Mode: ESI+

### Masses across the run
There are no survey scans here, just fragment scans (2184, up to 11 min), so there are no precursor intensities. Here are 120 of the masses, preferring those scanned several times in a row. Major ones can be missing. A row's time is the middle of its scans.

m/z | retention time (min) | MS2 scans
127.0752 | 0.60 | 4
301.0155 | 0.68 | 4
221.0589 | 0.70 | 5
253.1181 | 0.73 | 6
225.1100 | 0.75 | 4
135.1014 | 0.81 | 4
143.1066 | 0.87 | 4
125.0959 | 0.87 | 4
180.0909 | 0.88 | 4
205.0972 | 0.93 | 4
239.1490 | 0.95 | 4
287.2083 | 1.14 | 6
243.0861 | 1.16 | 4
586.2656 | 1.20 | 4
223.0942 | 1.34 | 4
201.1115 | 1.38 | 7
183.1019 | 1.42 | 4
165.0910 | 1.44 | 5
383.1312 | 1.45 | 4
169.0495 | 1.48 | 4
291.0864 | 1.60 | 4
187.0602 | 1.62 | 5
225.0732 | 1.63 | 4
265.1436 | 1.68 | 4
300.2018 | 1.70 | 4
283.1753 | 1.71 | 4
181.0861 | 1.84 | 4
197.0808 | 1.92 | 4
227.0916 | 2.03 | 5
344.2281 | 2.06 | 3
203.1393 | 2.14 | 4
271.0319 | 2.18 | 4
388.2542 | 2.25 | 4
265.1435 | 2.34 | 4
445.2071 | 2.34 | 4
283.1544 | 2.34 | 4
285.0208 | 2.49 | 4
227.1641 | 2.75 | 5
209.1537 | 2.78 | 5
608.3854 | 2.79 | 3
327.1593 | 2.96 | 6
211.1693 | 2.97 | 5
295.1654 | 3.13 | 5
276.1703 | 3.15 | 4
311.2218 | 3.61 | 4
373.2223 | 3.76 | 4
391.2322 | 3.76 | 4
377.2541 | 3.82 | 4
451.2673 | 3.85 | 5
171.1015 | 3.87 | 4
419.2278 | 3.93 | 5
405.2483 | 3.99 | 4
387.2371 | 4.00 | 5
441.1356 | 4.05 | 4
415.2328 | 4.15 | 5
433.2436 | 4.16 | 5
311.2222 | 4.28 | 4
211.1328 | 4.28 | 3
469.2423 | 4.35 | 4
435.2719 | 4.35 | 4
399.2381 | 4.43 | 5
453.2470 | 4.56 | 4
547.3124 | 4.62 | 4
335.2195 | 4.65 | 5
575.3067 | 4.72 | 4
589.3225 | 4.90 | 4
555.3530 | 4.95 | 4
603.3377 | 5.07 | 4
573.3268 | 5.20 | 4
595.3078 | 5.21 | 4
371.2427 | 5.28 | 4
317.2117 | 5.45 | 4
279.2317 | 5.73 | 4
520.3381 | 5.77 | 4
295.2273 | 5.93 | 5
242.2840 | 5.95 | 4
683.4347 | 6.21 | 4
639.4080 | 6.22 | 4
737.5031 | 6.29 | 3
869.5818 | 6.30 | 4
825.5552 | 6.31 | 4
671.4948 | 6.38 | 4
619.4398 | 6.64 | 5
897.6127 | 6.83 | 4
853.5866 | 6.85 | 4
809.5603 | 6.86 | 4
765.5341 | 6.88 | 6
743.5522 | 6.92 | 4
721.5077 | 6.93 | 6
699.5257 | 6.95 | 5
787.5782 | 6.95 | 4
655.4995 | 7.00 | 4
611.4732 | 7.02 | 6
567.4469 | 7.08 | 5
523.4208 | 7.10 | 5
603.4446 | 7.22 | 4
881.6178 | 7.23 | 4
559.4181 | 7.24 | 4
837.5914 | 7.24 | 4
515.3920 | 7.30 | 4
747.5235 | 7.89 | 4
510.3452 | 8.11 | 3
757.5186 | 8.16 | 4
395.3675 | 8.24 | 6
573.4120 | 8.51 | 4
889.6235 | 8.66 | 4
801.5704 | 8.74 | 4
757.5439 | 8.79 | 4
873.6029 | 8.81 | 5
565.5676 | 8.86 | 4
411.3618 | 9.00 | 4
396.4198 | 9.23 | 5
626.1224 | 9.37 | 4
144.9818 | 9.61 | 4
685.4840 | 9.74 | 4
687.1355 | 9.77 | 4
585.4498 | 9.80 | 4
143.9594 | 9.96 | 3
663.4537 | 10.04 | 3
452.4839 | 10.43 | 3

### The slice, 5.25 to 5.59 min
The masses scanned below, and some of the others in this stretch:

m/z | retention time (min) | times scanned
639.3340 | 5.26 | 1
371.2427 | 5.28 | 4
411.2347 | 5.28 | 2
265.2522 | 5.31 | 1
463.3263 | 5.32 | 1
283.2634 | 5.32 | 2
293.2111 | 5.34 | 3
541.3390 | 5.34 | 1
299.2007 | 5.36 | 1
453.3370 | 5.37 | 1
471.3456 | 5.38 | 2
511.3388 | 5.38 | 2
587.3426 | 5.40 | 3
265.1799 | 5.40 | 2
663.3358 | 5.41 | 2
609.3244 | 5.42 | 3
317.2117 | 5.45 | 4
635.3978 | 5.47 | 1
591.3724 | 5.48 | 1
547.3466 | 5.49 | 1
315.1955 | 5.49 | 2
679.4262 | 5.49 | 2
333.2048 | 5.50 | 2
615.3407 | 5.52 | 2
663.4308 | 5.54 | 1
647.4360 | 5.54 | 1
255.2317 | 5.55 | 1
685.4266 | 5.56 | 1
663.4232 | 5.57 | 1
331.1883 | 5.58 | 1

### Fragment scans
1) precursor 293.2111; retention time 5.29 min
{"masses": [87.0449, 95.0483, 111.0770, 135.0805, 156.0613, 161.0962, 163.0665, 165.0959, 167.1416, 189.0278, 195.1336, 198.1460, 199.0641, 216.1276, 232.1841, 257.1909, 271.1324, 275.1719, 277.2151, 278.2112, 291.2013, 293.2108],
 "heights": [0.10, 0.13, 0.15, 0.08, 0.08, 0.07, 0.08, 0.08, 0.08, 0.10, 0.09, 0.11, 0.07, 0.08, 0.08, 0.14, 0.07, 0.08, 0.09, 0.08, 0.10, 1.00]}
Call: Best ion formula, uncertain: C18H29O3+.

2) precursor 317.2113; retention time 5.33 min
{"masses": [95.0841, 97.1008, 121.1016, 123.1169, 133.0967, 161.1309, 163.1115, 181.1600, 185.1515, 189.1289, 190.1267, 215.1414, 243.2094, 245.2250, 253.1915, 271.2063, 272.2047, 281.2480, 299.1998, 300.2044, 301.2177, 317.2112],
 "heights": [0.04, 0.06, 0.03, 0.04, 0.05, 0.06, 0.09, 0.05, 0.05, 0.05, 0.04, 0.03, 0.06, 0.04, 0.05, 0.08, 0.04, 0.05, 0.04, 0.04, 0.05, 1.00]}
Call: C20H29O3+; most likely C20H28O3 as [M+H]+. No structure assigned.

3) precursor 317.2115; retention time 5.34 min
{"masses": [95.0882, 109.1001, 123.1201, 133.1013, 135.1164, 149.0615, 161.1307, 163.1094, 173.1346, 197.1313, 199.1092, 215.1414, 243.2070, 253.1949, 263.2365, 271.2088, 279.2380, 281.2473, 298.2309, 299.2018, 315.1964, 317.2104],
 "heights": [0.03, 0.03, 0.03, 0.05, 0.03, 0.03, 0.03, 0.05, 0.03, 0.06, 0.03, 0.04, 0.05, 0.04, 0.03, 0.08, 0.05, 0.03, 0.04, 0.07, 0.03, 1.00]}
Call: C20H29O3+; most likely C20H28O3 as [M+H]+. No structure assigned.

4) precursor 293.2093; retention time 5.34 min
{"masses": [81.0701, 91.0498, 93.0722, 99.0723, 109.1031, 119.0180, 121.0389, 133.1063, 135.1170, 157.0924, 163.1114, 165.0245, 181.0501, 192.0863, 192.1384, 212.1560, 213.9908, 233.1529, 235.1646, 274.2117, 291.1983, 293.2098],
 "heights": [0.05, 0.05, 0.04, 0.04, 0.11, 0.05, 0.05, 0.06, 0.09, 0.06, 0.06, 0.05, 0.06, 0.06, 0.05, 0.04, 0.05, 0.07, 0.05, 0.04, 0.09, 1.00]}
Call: Best ion formula, uncertain: C16H30NaO3+. This ion alone may not settle the call.

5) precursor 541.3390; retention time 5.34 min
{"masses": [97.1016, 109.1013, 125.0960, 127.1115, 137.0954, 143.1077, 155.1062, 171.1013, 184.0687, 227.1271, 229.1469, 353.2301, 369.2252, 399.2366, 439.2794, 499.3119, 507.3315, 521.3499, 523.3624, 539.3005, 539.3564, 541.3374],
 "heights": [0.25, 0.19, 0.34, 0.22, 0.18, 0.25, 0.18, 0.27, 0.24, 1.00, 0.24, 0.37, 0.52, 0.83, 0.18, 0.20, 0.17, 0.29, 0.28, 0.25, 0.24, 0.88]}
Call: Small ions: 171.1013 C9H15O3+, 155.1062 C9H15O2+, 127.1115 C8H15O+, 125.0960 C8H13O+, 109.1013 C8H13+.

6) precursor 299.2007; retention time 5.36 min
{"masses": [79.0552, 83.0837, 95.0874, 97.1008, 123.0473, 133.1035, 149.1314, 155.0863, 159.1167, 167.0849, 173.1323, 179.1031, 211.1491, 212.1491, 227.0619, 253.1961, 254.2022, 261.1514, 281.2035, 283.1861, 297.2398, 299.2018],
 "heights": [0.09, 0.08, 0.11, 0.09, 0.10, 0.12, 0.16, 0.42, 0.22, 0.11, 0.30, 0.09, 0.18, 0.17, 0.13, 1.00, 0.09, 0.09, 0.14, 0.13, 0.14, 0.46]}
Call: Ion formula C20H27O2+; adduct and structure open.

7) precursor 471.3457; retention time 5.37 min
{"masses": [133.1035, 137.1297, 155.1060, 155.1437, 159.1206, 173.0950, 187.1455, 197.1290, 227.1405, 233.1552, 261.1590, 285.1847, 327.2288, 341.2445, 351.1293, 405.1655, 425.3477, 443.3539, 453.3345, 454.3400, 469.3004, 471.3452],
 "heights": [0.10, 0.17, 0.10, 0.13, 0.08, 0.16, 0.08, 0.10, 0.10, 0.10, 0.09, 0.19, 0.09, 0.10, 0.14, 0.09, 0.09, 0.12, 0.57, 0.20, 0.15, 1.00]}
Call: Ion formula C30H47O4+; adduct and structure open. A better scan would help confirm this.

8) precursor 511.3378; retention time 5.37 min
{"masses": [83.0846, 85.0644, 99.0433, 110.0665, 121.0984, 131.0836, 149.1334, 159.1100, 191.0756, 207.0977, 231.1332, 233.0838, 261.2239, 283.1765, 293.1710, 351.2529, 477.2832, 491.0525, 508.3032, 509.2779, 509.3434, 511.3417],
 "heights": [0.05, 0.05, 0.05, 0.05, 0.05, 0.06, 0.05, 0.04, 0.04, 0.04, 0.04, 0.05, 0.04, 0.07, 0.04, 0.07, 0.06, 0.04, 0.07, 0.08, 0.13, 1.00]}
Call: Best ion formula, uncertain: C30H48NaO5+. A better scan would help confirm this.

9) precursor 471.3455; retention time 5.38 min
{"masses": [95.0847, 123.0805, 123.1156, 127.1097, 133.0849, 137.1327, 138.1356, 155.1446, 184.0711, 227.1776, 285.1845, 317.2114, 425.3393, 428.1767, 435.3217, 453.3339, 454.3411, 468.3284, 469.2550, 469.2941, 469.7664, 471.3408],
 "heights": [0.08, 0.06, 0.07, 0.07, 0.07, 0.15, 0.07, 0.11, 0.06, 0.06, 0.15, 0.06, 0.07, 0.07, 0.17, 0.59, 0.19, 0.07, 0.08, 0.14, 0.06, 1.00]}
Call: Precursor loses H2O to 453.3339, CH2O2 to 425.3393. Small ions: 137.1327 C10H17+, 123.0805 C8H11O+.

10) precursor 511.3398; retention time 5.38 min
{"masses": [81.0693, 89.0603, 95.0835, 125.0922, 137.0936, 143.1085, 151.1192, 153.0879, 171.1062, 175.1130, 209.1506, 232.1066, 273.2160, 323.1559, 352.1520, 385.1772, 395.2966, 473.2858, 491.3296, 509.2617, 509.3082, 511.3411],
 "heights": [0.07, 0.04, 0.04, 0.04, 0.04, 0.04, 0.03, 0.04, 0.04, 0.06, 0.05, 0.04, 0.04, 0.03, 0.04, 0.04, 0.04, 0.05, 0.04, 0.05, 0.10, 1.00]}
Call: Best ion formula, uncertain: C30H48NaO5+. A better scan would help confirm this.

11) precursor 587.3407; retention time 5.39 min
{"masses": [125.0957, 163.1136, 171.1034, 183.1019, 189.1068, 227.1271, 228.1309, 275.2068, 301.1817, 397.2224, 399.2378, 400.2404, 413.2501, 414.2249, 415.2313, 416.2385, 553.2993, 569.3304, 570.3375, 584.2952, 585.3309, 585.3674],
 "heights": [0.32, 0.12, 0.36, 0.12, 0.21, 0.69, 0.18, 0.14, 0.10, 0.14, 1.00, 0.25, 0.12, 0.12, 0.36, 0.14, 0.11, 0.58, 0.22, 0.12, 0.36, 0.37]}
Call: Best ion formula, uncertain: C30H51O11+.
Peak formulas, by exact mass: 125.0957 C8H13O+; 183.1019 C10H15O3+; 227.1271 C12H19O4+; 397.2224 C21H33O7+; 399.2378 C21H35O7+; 414.2249 C21H34O8+•; 415.2313 C21H35O8+; 553.2993 C29H45O10+; 569.3304 C30H49O10+ (H2O lost); 570.3375 C30H50O10+•

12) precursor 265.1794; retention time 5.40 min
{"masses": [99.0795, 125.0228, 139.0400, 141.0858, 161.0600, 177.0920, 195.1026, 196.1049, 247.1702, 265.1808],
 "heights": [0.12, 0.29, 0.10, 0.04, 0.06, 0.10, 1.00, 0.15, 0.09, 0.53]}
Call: Best ion formula, uncertain: C16H25O3+.

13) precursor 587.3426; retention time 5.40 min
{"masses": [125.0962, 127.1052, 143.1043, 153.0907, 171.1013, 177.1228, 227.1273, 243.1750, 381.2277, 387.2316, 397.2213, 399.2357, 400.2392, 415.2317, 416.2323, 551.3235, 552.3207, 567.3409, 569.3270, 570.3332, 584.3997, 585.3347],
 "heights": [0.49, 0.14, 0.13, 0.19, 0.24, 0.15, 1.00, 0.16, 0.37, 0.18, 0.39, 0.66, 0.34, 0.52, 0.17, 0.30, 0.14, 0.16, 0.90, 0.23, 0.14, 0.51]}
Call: Best ion formula, uncertain: C30H51O11+.

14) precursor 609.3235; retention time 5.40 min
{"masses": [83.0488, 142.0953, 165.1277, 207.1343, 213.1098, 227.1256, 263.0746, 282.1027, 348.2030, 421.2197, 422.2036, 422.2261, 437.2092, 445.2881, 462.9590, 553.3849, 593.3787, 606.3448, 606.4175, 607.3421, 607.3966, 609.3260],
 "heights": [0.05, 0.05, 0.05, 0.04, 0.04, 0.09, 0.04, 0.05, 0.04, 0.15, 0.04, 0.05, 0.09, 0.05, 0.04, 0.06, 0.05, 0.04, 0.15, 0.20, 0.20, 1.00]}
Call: Best ion formula, uncertain: C30H50NaO11+. This ion alone may not settle the call.

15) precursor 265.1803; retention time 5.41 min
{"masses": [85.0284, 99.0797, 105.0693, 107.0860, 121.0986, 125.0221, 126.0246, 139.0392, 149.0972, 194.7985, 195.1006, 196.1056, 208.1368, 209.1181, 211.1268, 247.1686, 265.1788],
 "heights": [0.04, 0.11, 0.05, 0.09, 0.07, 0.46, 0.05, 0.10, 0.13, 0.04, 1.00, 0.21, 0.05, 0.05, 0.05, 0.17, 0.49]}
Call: Ion formula C16H25O3+; adduct and structure open. A better scan would help confirm this. Estimated probability 0.92.
Peak formulas, by exact mass: 85.0284 C4H5O2+; 99.0797 C6H11O+; 105.0693 C8H9+; 107.0860 C8H11+; 139.0392 C7H7O3+; 195.1006 C11H15O3+ (C5H10 lost); 247.1686 C16H23O2+ (H2O lost); 265.1788 precursor

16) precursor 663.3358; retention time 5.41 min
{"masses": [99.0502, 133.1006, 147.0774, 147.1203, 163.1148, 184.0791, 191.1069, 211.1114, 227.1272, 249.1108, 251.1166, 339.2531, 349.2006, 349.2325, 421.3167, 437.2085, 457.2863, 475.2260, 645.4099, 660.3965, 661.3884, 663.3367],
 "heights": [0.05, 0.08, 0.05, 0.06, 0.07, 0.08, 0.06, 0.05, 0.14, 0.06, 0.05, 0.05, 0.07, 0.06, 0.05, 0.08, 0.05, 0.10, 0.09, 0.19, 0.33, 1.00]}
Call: Best ion formula, uncertain: C33H52NaO12+. A better scan would help confirm this.

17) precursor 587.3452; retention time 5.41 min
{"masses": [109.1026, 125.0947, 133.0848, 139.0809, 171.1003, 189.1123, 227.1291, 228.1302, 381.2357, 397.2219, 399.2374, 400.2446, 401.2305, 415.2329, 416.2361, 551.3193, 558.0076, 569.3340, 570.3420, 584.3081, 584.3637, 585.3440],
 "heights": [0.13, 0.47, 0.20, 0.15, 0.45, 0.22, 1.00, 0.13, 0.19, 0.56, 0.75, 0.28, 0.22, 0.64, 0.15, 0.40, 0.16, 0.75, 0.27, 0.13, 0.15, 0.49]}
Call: Precursor loses H2O to 569.3340.

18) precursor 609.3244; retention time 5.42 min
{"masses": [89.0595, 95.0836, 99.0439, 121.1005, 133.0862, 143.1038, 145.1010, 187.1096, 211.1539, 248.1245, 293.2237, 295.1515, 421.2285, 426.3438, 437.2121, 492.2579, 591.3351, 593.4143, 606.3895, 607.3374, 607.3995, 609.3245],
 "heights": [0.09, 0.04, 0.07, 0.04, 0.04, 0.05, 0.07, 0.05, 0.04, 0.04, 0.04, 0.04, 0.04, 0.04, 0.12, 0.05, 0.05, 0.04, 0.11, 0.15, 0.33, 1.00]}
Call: Best ion formula, uncertain: C30H50NaO11+. This ion alone may not settle the call.

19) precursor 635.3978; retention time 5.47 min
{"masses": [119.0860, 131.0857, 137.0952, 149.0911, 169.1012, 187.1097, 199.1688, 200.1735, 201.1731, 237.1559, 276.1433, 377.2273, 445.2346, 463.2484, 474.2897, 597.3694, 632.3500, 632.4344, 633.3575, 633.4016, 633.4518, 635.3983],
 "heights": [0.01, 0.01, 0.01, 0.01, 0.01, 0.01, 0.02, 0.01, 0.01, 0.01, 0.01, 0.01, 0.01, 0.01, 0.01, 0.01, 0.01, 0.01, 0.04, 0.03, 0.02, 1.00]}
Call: Small ions: 169.1012 C13H13+, 131.0857 C10H11+.

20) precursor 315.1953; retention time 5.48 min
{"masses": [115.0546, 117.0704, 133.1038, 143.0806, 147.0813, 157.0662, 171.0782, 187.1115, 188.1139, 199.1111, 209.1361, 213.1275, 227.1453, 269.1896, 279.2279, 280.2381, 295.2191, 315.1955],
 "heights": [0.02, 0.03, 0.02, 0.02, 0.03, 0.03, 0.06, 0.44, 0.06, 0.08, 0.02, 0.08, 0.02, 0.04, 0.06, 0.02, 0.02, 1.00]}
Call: [M+H]+ of C20H26O3; a weak lead is CC(C)c1ccc2c(c1)C(=O)CC1C(C)(C(=O)O)CCCC21C or something close to it. A better scan would help confirm this. Estimated probability 0.54.
Possible structures for C20H26O3 [M+H]+ (probability): CC(C)c1ccc2c(c1)C(=O)CC1C(C)(C(=O)O)CCCC21C 0.38; CC(C)c1ccc2c(c1)C(=O)C(O)C1C(C)(C=O)CCCC21C 0.06; other 0.56
Peak formulas, by exact mass: 115.0546 C9H7+; 117.0704 C9H9+; 187.1115 C13H15O+; 199.1111 C14H15O+; 213.1275 C15H17O+; 269.1896 C19H25O+ (CH2O2 lost); 315.1955 precursor

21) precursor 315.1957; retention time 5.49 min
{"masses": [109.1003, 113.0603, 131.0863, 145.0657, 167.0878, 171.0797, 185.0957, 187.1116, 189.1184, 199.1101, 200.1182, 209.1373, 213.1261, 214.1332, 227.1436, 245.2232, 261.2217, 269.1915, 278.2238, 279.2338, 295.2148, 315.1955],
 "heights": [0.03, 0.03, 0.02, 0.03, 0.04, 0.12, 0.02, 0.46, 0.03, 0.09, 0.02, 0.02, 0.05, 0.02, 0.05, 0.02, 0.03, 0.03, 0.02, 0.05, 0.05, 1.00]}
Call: [M+H]+ of C20H26O3; a weak lead is CC(C)c1ccc2c(c1)C(=O)CC1C(C)(C(=O)O)CCCC21C or something close to it. A better scan would help confirm this. Estimated probability 0.54.
Possible structures for C20H26O3 [M+H]+ (probability): CC(C)c1ccc2c(c1)C(=O)CC1C(C)(C(=O)O)CCCC21C 0.32; other 0.68
Peak formulas, by exact mass: 109.1003 C8H13+; 113.0603 C6H9O2+; 131.0863 C10H11+; 171.0797 C12H11O+; 185.0957 C13H13O+; 187.1116 C13H15O+; 227.1436 C16H19O+ (C4H8O2 lost); 315.1955 precursor

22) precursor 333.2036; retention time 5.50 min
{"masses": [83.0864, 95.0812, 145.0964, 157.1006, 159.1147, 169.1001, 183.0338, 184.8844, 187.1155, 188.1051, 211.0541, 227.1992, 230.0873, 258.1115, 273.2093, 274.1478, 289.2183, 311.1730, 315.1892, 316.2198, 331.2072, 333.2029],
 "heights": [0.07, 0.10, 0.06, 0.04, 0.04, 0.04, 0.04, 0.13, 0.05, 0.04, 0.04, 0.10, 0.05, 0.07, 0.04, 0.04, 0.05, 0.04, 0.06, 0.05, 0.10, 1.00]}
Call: Ion formula C18H30NaO4+; adduct and structure open. This ion alone may not settle the call.

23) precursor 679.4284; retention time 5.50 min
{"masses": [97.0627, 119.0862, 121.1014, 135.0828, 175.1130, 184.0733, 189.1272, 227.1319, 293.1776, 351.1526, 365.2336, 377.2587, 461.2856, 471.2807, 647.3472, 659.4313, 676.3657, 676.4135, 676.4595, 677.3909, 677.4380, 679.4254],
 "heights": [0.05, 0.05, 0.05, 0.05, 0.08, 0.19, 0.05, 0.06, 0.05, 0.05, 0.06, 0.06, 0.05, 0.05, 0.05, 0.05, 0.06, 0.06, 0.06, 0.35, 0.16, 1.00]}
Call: Small ions: 121.1014 C9H13+.

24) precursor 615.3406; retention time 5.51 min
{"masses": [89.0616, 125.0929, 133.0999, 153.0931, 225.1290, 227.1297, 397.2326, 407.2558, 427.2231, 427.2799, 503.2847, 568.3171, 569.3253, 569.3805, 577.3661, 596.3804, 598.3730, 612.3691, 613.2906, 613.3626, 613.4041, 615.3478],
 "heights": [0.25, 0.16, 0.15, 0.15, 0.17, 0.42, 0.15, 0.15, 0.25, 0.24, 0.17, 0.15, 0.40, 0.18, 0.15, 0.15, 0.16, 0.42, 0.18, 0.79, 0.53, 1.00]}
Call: No annotation.

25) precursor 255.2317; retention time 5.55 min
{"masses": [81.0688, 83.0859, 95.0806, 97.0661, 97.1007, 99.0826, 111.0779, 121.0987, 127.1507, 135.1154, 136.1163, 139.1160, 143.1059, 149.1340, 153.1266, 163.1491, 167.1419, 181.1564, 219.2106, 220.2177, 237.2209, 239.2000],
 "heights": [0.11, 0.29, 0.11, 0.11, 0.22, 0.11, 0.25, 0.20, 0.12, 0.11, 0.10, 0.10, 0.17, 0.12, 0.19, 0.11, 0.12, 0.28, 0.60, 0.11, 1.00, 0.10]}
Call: Ion formula C16H31O2+; adduct and structure open. Estimated probability 1.00.
Peak formulas, by exact mass: 81.0688 C6H9+; 83.0859 C6H11+; 97.1007 C7H13+; 143.1059 C8H15O2+; 153.1266 C10H17O+; 167.1419 C11H19O+ (C5H12O lost); 219.2106 C16H27+ (2 H2O lost); 237.2209 C16H29O+ (H2O lost); 239.2000 C15H27O2+ (CH4 lost)

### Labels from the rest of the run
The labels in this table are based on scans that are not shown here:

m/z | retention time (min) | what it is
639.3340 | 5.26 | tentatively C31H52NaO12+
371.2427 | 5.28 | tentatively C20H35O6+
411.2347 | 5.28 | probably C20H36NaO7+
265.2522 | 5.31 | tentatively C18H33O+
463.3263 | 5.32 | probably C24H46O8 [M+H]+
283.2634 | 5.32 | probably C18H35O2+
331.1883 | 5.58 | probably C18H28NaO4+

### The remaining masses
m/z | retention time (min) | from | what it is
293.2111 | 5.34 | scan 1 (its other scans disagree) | tentatively C18H29O3+
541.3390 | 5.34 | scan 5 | unknown
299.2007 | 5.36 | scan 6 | probably C20H27O2+
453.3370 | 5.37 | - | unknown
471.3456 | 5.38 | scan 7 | probably C30H47O4+
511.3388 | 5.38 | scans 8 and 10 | tentatively C30H48NaO5+
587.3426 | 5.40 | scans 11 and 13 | tentatively C30H51O11+
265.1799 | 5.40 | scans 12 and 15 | tentatively C16H25O3+
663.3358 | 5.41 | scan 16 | tentatively C33H52NaO12+
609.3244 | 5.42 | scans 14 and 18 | tentatively C30H50NaO11+
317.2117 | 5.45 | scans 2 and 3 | probably C20H28O3 [M+H]+
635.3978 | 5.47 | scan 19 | unknown
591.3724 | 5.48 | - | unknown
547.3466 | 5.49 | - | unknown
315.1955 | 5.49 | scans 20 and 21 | tentatively CC(C)c1ccc2c(c1)C(=O)CC1C(C)(C(=O)O)CCCC21C or an isomer, C20H26O3 [M+H]+
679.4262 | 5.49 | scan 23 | unknown
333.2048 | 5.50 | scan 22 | probably C18H30NaO4+
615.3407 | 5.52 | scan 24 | unknown
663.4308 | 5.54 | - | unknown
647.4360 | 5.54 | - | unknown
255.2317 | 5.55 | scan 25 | C16H31O2+
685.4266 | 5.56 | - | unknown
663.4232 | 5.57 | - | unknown